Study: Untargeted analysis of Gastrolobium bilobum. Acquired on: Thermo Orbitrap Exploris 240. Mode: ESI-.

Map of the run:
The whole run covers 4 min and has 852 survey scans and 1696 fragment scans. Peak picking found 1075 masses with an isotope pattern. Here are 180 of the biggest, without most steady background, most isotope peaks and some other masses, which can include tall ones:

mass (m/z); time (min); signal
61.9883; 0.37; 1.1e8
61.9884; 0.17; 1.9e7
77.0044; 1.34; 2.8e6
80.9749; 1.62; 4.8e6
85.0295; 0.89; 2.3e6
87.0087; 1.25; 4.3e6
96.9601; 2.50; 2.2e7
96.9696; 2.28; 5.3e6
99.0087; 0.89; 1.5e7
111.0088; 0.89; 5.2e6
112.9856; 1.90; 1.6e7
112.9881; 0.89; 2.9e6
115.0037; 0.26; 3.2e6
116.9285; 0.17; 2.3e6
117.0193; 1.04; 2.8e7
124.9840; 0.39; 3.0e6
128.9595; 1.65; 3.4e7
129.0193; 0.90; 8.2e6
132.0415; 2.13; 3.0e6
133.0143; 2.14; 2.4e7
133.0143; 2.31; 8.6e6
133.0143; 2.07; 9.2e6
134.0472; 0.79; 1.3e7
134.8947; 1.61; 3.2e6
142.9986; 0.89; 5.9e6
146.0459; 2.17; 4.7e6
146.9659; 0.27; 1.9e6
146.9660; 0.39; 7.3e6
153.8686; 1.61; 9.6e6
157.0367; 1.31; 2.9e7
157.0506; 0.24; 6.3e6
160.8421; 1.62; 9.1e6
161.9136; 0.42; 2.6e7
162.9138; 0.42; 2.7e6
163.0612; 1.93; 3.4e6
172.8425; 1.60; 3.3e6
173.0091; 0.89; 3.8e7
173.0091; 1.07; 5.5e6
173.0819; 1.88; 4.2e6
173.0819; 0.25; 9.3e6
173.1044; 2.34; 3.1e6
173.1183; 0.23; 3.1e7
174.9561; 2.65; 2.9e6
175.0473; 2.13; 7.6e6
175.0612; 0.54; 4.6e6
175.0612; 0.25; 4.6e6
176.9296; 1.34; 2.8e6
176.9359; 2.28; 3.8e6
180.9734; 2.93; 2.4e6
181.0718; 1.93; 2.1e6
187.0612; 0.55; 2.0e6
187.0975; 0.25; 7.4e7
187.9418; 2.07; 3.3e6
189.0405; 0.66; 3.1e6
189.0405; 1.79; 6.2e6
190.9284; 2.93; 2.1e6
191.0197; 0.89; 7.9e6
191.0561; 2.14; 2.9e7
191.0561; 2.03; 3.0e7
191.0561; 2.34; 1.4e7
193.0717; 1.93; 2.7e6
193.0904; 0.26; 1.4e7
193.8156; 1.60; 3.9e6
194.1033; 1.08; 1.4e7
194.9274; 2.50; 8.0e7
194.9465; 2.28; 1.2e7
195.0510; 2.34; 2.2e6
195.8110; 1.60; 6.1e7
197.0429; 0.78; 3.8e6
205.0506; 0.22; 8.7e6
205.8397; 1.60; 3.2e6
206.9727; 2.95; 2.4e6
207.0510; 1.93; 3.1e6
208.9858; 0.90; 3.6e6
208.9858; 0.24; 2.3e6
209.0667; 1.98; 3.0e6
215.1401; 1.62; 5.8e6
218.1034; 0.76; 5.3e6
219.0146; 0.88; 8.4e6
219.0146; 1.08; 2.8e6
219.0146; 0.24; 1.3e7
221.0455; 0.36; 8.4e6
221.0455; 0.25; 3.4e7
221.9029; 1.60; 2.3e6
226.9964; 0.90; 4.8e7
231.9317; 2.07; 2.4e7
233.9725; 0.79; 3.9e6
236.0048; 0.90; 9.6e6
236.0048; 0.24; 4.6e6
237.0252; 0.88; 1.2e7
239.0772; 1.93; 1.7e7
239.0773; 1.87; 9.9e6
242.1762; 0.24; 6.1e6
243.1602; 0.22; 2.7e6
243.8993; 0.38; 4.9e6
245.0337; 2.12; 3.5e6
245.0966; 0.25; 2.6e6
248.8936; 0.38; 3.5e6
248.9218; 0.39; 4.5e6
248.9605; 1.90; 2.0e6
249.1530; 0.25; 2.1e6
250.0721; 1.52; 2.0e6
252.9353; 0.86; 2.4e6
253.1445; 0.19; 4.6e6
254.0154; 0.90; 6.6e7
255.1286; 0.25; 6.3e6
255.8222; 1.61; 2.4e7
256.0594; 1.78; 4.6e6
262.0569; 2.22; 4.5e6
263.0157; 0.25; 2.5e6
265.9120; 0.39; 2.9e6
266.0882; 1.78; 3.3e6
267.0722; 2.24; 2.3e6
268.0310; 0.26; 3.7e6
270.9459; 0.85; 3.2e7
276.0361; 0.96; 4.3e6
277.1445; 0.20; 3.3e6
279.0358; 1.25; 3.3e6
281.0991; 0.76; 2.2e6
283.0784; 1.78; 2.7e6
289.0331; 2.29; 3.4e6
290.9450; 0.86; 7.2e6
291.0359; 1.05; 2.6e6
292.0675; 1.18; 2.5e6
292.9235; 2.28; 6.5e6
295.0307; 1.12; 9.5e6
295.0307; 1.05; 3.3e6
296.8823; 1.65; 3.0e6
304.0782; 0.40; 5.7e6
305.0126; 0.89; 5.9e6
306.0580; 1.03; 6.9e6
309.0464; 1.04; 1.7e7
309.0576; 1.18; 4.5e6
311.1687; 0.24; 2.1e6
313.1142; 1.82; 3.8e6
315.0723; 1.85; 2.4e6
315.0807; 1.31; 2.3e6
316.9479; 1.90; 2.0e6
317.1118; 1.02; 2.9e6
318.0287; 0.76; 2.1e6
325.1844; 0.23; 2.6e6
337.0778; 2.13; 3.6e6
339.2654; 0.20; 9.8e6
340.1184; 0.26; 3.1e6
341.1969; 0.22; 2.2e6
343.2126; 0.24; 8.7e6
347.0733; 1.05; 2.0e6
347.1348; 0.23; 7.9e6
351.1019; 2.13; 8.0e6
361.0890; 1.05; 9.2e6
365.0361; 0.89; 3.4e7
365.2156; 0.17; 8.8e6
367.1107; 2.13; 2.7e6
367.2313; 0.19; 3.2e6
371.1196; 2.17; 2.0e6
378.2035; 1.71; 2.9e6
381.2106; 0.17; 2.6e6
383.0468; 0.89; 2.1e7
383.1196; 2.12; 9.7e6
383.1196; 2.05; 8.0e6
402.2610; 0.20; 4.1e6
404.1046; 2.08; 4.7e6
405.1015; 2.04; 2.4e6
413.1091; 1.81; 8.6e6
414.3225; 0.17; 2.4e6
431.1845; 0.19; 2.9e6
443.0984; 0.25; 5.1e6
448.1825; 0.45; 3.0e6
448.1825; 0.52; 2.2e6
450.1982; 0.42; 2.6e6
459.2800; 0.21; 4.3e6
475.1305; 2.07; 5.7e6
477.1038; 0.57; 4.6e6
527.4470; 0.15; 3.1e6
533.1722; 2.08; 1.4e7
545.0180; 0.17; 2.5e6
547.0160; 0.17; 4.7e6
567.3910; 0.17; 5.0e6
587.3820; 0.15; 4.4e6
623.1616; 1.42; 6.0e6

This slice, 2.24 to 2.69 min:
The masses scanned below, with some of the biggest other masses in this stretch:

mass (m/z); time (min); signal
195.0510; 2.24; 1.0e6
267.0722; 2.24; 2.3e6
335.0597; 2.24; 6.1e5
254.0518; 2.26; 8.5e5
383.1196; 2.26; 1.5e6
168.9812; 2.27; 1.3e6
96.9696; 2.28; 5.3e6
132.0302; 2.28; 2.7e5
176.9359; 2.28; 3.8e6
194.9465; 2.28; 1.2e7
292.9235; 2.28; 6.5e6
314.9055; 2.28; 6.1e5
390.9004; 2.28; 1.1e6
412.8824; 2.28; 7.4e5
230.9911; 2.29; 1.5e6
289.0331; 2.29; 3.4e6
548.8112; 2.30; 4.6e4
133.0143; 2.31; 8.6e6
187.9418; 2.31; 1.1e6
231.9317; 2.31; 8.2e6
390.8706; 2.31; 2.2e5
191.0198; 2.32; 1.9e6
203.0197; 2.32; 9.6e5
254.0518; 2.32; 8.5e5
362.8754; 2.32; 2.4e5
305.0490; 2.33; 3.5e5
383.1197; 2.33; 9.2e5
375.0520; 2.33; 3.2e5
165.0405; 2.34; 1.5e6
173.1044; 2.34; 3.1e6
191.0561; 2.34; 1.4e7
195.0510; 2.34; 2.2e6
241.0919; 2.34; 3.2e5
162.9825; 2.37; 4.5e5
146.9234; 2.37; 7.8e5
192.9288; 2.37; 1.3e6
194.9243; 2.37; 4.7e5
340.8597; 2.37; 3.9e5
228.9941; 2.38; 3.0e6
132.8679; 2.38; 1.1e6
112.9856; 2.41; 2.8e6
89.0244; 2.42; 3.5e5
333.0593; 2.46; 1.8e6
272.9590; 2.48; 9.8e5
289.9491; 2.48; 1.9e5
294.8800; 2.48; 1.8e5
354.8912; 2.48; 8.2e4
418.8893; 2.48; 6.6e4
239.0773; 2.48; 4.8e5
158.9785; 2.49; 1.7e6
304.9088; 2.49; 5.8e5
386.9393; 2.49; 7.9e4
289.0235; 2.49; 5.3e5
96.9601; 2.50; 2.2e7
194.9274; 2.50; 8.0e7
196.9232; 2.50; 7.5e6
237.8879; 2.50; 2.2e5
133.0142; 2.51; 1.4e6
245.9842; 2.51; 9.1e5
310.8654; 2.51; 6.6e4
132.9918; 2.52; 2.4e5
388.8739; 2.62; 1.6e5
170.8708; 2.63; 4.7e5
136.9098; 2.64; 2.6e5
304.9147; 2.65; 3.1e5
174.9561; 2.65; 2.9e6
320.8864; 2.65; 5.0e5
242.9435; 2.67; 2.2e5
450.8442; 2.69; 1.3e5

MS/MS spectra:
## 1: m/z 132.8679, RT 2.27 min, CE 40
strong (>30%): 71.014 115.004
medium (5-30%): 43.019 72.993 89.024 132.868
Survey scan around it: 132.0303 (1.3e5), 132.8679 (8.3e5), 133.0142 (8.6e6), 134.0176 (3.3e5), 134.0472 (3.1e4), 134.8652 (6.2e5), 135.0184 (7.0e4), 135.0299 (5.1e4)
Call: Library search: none. No confident formula. The spectrum may be mixed.

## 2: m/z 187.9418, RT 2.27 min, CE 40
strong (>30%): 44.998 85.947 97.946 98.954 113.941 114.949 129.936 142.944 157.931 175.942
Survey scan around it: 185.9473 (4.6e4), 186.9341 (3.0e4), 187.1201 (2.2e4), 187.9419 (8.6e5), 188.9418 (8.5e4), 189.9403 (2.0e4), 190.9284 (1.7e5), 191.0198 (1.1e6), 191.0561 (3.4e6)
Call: Likely inorganic or metal-containing ion.

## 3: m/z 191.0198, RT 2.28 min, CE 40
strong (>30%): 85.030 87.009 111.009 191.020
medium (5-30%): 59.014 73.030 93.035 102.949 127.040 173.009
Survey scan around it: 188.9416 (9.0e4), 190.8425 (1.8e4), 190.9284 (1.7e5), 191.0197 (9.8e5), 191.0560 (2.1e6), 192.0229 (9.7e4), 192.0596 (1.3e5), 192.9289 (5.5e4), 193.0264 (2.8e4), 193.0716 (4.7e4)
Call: Ion C6H7O7-, likely [M-H]- of C6H8O7; structure open.
Peak assignments: 59.014 = C2H3O2- | 73.030 = C3H5O2- | 85.030 = C4H5O2- | 87.009 = C3H3O3- | 111.009 = C5H3O3- loss of CH4O4 | 173.009 = C6H5O6- loss of H2O | 191.020 = C6H7O7- (precursor)
Candidates for C6H8O7 [M-H]-, with the chance of each: Citric acid, O=C(O)CC(O)(CC(=O)O)C(=O)O 21% | galactaro-1,5-lactone, O=C1OC(C(=O)O)C(O)C(O)C1O 21% | Glucaro-1,4-lactone, O=C1OC(C(O)C(=O)O)C(O)C1O 18% | 2,3,4,5-tetrahydroxy-6-oxohex-2-enoic acid, O=CC(O)C(O)C(O)=C(O)C(=O)O 7% | not listed 33%

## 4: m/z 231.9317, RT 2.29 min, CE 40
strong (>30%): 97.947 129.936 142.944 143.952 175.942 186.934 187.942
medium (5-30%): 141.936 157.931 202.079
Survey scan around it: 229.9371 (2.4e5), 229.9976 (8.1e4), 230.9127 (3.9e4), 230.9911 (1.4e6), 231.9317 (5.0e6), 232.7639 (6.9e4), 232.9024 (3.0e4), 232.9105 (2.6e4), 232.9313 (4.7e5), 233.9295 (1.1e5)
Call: Likely inorganic or metal-containing ion.

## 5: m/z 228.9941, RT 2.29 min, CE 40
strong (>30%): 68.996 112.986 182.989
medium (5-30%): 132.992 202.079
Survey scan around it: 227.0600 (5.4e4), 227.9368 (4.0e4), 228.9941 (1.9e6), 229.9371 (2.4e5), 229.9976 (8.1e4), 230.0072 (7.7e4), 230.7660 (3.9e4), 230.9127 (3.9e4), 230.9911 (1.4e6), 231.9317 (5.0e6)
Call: The ion is C4H3F6O4-.
Peak assignments: 68.996 = CF3- | 112.986 = C2F3O2- | 132.992 = C2HF4O2- loss of C2H2F2O2 | 182.989 = C3HF6O2- loss of CH2O2

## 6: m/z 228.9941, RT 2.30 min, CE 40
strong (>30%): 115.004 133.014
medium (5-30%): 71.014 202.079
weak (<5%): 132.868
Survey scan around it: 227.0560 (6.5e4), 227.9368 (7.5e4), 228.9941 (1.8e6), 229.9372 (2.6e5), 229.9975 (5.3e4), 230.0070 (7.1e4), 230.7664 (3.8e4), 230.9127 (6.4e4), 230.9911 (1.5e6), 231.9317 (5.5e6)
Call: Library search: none. Ranked ion formulas (unconfirmed): C5H10O6PS-, score 0.59; C6H10ClO5S-, score 0.17. Small ions: 115.004 C4H3O4-, 71.014 C3H3O2-.

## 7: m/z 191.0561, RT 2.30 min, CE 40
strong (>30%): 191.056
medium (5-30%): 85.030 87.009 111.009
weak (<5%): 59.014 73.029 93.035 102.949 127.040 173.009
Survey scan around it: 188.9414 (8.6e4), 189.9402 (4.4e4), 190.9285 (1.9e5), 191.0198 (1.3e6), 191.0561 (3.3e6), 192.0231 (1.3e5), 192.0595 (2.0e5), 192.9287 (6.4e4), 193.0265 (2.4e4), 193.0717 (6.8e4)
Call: Tentative: Quinic acid (C7H12O6, [M-H]-), O=C(O)C1(O)CC(O)C(O)C(O)C1, or a close isomer.
Peak assignments: 59.014 = C2H3O2- | 73.029 = C3H5O2- | 85.030 = C4H5O2- | 87.009 = C3H3O3- | 93.035 = C6H5O- | 127.040 = C6H7O3- loss of CH2O2 + H2O | 191.056 = C7H11O6- (precursor)

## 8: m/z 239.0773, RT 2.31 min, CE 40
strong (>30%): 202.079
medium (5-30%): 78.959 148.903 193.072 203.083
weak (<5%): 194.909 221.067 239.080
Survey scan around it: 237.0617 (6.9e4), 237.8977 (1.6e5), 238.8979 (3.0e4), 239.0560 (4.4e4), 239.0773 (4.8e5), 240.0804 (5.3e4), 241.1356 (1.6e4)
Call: Ion formula probably C8H15O8-. Some main peaks are unassigned, so the spectrum may be mixed.

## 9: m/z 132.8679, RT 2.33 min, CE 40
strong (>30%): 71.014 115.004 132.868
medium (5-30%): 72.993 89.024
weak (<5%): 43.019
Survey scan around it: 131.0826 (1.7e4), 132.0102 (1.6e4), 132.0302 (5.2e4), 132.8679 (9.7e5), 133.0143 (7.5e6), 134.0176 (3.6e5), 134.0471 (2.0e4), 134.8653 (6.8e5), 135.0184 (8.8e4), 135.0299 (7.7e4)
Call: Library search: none. No confident formula. The spectrum may be mixed.

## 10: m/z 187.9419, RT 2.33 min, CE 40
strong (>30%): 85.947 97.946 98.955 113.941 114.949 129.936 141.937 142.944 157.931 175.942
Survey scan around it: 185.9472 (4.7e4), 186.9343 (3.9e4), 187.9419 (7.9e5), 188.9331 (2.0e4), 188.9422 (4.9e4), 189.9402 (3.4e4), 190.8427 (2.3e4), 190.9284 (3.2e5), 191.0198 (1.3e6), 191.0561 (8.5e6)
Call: Likely inorganic or metal-containing ion.

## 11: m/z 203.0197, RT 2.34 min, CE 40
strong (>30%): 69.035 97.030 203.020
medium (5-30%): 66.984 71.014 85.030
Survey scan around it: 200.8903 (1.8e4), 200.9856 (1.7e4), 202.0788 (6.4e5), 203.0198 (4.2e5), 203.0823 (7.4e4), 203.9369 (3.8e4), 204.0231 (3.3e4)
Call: Ion C7H7O7-, likely [M-H]- of C7H8O7; structure open.
Peak assignments: 69.035 = C4H5O- | 71.014 = C3H3O2- | 85.030 = C4H5O2- | 97.030 = C5H5O2- | 203.020 = C7H7O7- (precursor)
Candidates for C7H8O7 [M-H]-, with the chance of each: O=C(O)C1=C(O)C(=O)OC1C(O)CO 4% | 2-(carboxymethyl)-3-hydroxy-5-oxooxolane-2-carboxylic acid, O=C(O)CC1(C(=O)O)OC(=O)CC1O 3% | 3-(carboxymethyl)-3-hydroxy-5-oxooxolane-2-carboxylic acid, O=C(O)CC1(O)CC(=O)OC1C(=O)O (in silico) 3% | not listed 90%

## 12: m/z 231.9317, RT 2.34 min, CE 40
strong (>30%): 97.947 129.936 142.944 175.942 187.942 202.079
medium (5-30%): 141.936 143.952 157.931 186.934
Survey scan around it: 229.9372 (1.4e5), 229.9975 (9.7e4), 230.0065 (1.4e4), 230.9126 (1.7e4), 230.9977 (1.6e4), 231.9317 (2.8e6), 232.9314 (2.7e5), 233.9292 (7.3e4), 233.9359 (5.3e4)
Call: Likely inorganic or metal-containing ion.

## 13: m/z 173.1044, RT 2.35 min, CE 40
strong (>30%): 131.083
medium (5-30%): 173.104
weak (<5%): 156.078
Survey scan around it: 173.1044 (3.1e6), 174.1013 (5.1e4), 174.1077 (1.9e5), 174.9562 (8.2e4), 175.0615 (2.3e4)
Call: [M-H]- of C6H14N4O2: Arginine, NC(N)=NCCCC(N)C(=O)O.
Peak assignments: 131.083 = C5H11N2O2- loss of CH2N2 | 156.078 = C6H10N3O2- loss of NH3 | 173.104 = C6H13N4O2- (precursor)
Candidates for C6H14N4O2 [M-H]-, with the chance of each: Arginine, NC(N)=NCCCC(N)C(=O)O 92% | not listed 8%

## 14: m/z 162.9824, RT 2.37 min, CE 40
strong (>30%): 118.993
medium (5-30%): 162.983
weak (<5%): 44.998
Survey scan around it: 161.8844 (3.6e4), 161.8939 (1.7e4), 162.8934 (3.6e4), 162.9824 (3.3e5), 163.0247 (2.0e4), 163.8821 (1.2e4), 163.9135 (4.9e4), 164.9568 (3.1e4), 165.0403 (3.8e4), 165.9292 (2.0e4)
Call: Likely PFPrA, O=C(O)C(F)(F)C(F)(F)F (C3HF5O2, [M-H]-). Likely class: Alkyl halides.
Peak assignments: 118.993 = C2F5- loss of CO2 | 162.983 = C3F5O2- (precursor)
Candidates for C3HF5O2 [M-H]-, with the chance of each: PFPrA, O=C(O)C(F)(F)C(F)(F)F 80% | not listed 20%

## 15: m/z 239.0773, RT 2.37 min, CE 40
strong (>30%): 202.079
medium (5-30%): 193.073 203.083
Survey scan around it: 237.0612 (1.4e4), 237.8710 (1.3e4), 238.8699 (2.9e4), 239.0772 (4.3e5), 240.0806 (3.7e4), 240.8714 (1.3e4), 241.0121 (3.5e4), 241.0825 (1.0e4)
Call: Ion formula probably C8H15O8-. Some main peaks are unassigned, so the spectrum may be mixed.

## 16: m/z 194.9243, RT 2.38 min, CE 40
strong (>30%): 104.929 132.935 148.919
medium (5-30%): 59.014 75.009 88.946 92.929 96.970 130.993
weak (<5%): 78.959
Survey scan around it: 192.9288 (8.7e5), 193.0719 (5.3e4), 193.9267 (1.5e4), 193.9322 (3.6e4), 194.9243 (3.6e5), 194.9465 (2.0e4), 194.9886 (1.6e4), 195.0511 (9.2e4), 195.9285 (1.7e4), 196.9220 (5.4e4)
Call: Likely inorganic or metal-containing ion.

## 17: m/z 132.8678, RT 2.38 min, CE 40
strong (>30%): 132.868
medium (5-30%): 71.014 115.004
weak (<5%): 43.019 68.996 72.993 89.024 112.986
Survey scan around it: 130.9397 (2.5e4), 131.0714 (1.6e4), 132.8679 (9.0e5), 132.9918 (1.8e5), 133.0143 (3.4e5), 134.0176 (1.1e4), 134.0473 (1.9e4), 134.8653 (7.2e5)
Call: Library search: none. No confident formula.

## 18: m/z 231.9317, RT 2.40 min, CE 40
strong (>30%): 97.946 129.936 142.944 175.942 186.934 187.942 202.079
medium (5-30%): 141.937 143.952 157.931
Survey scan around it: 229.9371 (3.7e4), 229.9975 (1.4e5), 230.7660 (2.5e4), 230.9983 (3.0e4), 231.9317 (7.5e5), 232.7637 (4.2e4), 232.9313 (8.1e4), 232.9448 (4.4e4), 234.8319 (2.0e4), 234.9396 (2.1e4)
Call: Likely inorganic or metal-containing ion.

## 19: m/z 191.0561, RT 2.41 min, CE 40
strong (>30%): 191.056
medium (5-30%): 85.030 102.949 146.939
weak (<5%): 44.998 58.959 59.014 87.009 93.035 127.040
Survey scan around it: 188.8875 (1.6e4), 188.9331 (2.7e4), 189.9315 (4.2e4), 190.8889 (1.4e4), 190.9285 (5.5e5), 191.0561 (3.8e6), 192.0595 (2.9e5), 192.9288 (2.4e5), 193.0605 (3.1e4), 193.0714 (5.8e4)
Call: Likely Quinic acid, O=C(O)C1(O)CC(O)C(O)C(O)C1 (C7H12O6, [M-H]-).
Peak assignments: 44.998 = CHO2- | 59.014 = C2H3O2- acetate or sugar cross-ring ion | 85.030 = C4H5O2- | 87.009 = C3H3O3- | 93.035 = C6H5O- | 127.040 = C6H7O3- loss of CH2O2 + H2O | 191.056 = C7H11O6- (precursor)
Candidates for C7H12O6 [M-H]-, with the chance of each: Quinic acid, O=C(O)C1(O)CC(O)C(O)C(O)C1 78% | not listed 22%

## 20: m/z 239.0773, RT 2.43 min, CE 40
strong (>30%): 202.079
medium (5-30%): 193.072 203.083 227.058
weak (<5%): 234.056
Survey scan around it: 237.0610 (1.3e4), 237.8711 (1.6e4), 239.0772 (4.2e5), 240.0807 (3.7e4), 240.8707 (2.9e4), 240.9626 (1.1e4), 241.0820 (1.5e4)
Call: Ion formula probably C8H15O8-. Some main peaks are unassigned, so the spectrum may be mixed.

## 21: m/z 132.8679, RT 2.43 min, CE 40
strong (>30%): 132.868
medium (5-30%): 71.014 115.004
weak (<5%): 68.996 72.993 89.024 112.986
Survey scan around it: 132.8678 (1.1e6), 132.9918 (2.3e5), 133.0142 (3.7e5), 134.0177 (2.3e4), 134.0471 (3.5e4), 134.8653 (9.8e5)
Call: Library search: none. No confident formula.

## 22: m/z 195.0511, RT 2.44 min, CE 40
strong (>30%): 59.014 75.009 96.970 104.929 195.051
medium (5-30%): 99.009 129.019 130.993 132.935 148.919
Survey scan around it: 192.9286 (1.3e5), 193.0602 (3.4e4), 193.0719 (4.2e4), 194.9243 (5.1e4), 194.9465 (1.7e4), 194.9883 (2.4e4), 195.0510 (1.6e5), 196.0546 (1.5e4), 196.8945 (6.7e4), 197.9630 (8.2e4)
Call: [M-H]- of C6H12O7; a weak lead is Gluconic acid, O=C(O)C(O)C(O)C(O)C(O)CO or something close to it.

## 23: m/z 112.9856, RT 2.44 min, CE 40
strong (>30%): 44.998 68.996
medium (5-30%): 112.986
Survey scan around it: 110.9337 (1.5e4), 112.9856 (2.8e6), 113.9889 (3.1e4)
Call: The ion is C2F3O2-. Possibly formed in the source.
Peak assignments: 68.996 = CF3- loss of CO2 | 112.986 = C2F3O2- (precursor)

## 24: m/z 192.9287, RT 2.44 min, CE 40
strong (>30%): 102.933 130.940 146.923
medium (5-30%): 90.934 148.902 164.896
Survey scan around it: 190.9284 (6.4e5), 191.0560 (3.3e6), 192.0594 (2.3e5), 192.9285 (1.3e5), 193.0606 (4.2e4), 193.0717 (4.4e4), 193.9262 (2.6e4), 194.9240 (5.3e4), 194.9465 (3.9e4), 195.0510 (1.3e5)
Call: Likely inorganic or metal-containing ion.

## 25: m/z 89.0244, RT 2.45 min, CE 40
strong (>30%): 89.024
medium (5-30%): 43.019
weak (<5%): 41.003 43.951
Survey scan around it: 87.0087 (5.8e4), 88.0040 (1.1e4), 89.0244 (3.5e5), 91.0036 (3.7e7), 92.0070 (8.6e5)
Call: The ion is C3H5O3-.
Peak assignments: 41.003 = C2HO- loss of CH4O2 | 43.019 = C2H3O- loss of CH2O2 | 89.024 = C3H5O3- (precursor)

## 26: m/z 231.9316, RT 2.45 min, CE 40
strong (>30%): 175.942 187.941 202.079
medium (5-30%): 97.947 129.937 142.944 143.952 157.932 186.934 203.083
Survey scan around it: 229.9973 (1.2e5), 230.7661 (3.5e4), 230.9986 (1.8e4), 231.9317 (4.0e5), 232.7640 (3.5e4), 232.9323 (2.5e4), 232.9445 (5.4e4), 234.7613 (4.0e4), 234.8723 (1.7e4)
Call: Likely inorganic or metal-containing ion.

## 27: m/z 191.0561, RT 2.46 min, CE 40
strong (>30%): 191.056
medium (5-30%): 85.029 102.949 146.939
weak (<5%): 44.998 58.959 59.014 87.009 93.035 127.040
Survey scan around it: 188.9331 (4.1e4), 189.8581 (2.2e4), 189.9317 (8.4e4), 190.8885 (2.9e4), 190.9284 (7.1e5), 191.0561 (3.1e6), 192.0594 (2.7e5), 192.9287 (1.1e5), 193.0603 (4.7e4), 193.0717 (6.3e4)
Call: The ion is C7H11O6-. Likely class: Organooxygen compounds.
Peak assignments: 44.998 = CHO2- | 59.014 = C2H3O2- | 85.029 = C4H5O2- | 87.009 = C3H3O3- | 93.035 = C6H5O- | 127.040 = C6H7O3- loss of CH2O2 + H2O | 191.056 = C7H11O6- (precursor)

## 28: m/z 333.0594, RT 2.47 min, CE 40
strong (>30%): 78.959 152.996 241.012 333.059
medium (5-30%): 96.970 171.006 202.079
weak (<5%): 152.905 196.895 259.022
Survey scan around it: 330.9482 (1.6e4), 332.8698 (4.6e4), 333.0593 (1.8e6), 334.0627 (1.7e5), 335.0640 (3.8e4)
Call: Ion C9H18O11P-, likely [M-H]- of C9H19O11P; structure open.
Peak assignments: 78.959 = O3P- | 96.970 = H2O4P- | 152.996 = C3H6O5P- | 171.006 = C3H8O6P- | 241.012 = C6H10O8P- loss of C3H8O3 | 333.059 = C9H18O11P- (precursor)
Candidates for C9H19O11P [M-H]-, with the chance of each: Glycerylphosphoinositol, O=P(O)(OCC(O)CO)OC1C(O)C(O)C(O)C(O)C1O 49% | O=P(O)(OCC(O)CO)OC1OC(CO)C(O)C(O)C1O 7% | O=P(O)(OC(CO)CO)OC1C(O)C(O)C(O)C(O)C1O (in silico) 3% | not listed 41%

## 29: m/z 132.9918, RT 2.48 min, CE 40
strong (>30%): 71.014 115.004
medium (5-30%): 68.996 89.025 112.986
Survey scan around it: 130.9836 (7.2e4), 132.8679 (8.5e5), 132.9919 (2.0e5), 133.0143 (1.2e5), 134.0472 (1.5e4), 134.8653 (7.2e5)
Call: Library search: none. No confident formula. Small ions: 71.014 C3H3O2-. The spectrum may be mixed.

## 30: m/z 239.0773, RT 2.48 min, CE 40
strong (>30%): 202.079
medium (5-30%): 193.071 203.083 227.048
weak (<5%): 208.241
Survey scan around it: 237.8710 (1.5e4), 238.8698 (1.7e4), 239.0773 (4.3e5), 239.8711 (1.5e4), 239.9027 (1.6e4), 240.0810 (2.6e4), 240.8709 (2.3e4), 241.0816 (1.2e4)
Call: Ion formula probably C8H15O8-. Some main peaks are unassigned, so the spectrum may be mixed.

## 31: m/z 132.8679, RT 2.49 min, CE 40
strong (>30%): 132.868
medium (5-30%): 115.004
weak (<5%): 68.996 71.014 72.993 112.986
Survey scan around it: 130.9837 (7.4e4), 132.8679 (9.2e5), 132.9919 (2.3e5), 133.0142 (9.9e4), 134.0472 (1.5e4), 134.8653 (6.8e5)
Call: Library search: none. No confident formula.

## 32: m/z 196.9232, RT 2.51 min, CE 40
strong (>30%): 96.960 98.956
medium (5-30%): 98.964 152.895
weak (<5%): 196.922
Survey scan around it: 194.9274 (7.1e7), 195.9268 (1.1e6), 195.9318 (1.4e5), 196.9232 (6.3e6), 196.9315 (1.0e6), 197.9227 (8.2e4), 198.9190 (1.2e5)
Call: Likely inorganic or metal-containing ion.

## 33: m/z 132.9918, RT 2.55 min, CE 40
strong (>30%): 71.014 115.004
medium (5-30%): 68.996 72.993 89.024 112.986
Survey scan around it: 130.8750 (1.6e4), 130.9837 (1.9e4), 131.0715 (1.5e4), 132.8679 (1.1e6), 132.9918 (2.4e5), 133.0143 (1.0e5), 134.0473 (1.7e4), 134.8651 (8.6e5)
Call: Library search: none. No confident formula. Small ions: 71.014 C3H3O2-. The spectrum may be mixed.

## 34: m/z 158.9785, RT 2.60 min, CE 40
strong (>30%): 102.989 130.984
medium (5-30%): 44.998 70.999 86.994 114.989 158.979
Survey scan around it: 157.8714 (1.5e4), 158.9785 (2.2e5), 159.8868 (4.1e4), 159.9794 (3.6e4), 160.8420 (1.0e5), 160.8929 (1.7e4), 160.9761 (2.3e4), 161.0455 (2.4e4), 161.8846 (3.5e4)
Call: Probably not a sample metabolite as such: magnesium adduct ion, MgC3H3O6-.

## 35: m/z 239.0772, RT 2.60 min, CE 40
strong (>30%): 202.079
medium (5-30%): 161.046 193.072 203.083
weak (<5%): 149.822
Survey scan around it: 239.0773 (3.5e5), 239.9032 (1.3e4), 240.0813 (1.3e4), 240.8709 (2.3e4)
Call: Ion formula probably C8H15O8-. Some main peaks are unassigned, so the spectrum may be mixed.

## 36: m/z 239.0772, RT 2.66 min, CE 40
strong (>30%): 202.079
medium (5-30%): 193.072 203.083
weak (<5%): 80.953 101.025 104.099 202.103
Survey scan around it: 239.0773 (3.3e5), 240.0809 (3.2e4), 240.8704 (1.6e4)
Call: Ion formula probably C8H15O8-. Some main peaks are unassigned, so the spectrum may be mixed.

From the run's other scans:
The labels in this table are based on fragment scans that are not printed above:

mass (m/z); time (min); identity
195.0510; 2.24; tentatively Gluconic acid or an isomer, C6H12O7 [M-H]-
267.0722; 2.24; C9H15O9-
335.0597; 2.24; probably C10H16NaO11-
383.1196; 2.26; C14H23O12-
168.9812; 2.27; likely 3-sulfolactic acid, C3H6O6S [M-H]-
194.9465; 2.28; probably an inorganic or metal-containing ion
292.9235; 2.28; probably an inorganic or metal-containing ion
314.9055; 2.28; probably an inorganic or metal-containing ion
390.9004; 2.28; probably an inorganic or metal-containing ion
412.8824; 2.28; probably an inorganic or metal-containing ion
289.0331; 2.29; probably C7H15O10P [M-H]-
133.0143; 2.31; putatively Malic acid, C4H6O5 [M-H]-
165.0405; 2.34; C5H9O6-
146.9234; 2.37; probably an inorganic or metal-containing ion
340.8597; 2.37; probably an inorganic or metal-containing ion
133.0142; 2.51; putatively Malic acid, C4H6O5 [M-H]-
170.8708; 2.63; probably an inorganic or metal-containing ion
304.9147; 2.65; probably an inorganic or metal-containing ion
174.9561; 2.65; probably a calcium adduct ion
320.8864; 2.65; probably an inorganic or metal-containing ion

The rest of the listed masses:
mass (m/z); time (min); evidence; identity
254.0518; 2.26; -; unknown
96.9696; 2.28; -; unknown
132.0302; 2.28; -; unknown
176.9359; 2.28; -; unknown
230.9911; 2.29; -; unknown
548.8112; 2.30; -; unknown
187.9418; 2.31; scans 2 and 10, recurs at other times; probably an inorganic or metal-containing ion (perhaps background, or a peak's tail)
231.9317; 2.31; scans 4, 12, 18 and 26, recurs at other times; probably an inorganic or metal-containing ion (perhaps background, or a peak's tail)
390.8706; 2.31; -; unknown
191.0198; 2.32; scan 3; probably C6H8O7 [M-H]-
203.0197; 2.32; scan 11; probably C7H8O7 [M-H]-
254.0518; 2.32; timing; probably [M+NO3]- of the molecule that gives 191.0561 (likely Quinic acid)
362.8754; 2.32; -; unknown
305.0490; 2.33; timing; probably [M+CF3COO]- of the molecule that gives 191.0561 (likely Quinic acid)
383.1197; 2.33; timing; probably [2M-H]- of the molecule that gives 191.0561 (likely Quinic acid)
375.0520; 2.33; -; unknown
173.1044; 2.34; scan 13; Arginine, C6H14N4O2 [M-H]-
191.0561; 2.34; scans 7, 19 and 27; likely Quinic acid, C7H12O6 [M-H]-
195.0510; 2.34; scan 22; tentatively Gluconic acid or an isomer, C6H12O7 [M-H]-
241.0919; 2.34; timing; probably [M-H+HCOONa]- of the molecule that gives 173.1044 (Arginine)
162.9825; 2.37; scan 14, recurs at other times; likely PFPrA, C3HF5O2 [M-H]- (perhaps background, or a peak's tail)
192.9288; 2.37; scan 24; probably an inorganic or metal-containing ion
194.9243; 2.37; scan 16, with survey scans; probably an isotope peak of 192.9288
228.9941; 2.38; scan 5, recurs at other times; C4H3F6O4- (perhaps background, or a peak's tail)
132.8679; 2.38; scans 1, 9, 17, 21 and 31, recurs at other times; unknown (perhaps background, or a peak's tail)
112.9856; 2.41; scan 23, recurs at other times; C2F3O2- (perhaps background, or a peak's tail)
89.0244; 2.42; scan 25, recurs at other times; C3H5O3- (perhaps background, or a peak's tail)
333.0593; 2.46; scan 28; probably C9H19O11P [M-H]-
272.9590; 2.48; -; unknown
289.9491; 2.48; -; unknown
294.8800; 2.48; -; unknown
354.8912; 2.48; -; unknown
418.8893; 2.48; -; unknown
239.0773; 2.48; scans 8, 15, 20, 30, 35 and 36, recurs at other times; tentatively C8H15O8- (the spectrum may be mixed) (perhaps background, or a peak's tail)
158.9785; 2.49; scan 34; probably a magnesium adduct ion
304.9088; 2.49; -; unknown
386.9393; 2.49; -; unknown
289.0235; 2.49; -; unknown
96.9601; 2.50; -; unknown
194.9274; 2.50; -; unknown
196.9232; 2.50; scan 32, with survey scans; probably an isotope peak of 194.9274
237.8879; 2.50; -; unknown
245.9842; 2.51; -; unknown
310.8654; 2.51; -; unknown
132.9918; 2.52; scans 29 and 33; unknown
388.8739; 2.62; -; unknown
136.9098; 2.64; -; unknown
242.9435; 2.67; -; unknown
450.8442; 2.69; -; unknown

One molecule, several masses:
- At 2.34 min, 4 masses probably come from one molecule, likely Quinic acid (C7H12O6): 191.0561 [M-H]-, 254.0518 [M+NO3]-, 305.0490 [M+CF3COO]- and 383.1197 [2M-H]-.
- At 2.34 min, 2 masses probably come from one molecule, Arginine (C6H14N4O2): 173.1044 [M-H]- and 241.0919 [M-H+HCOONa]-.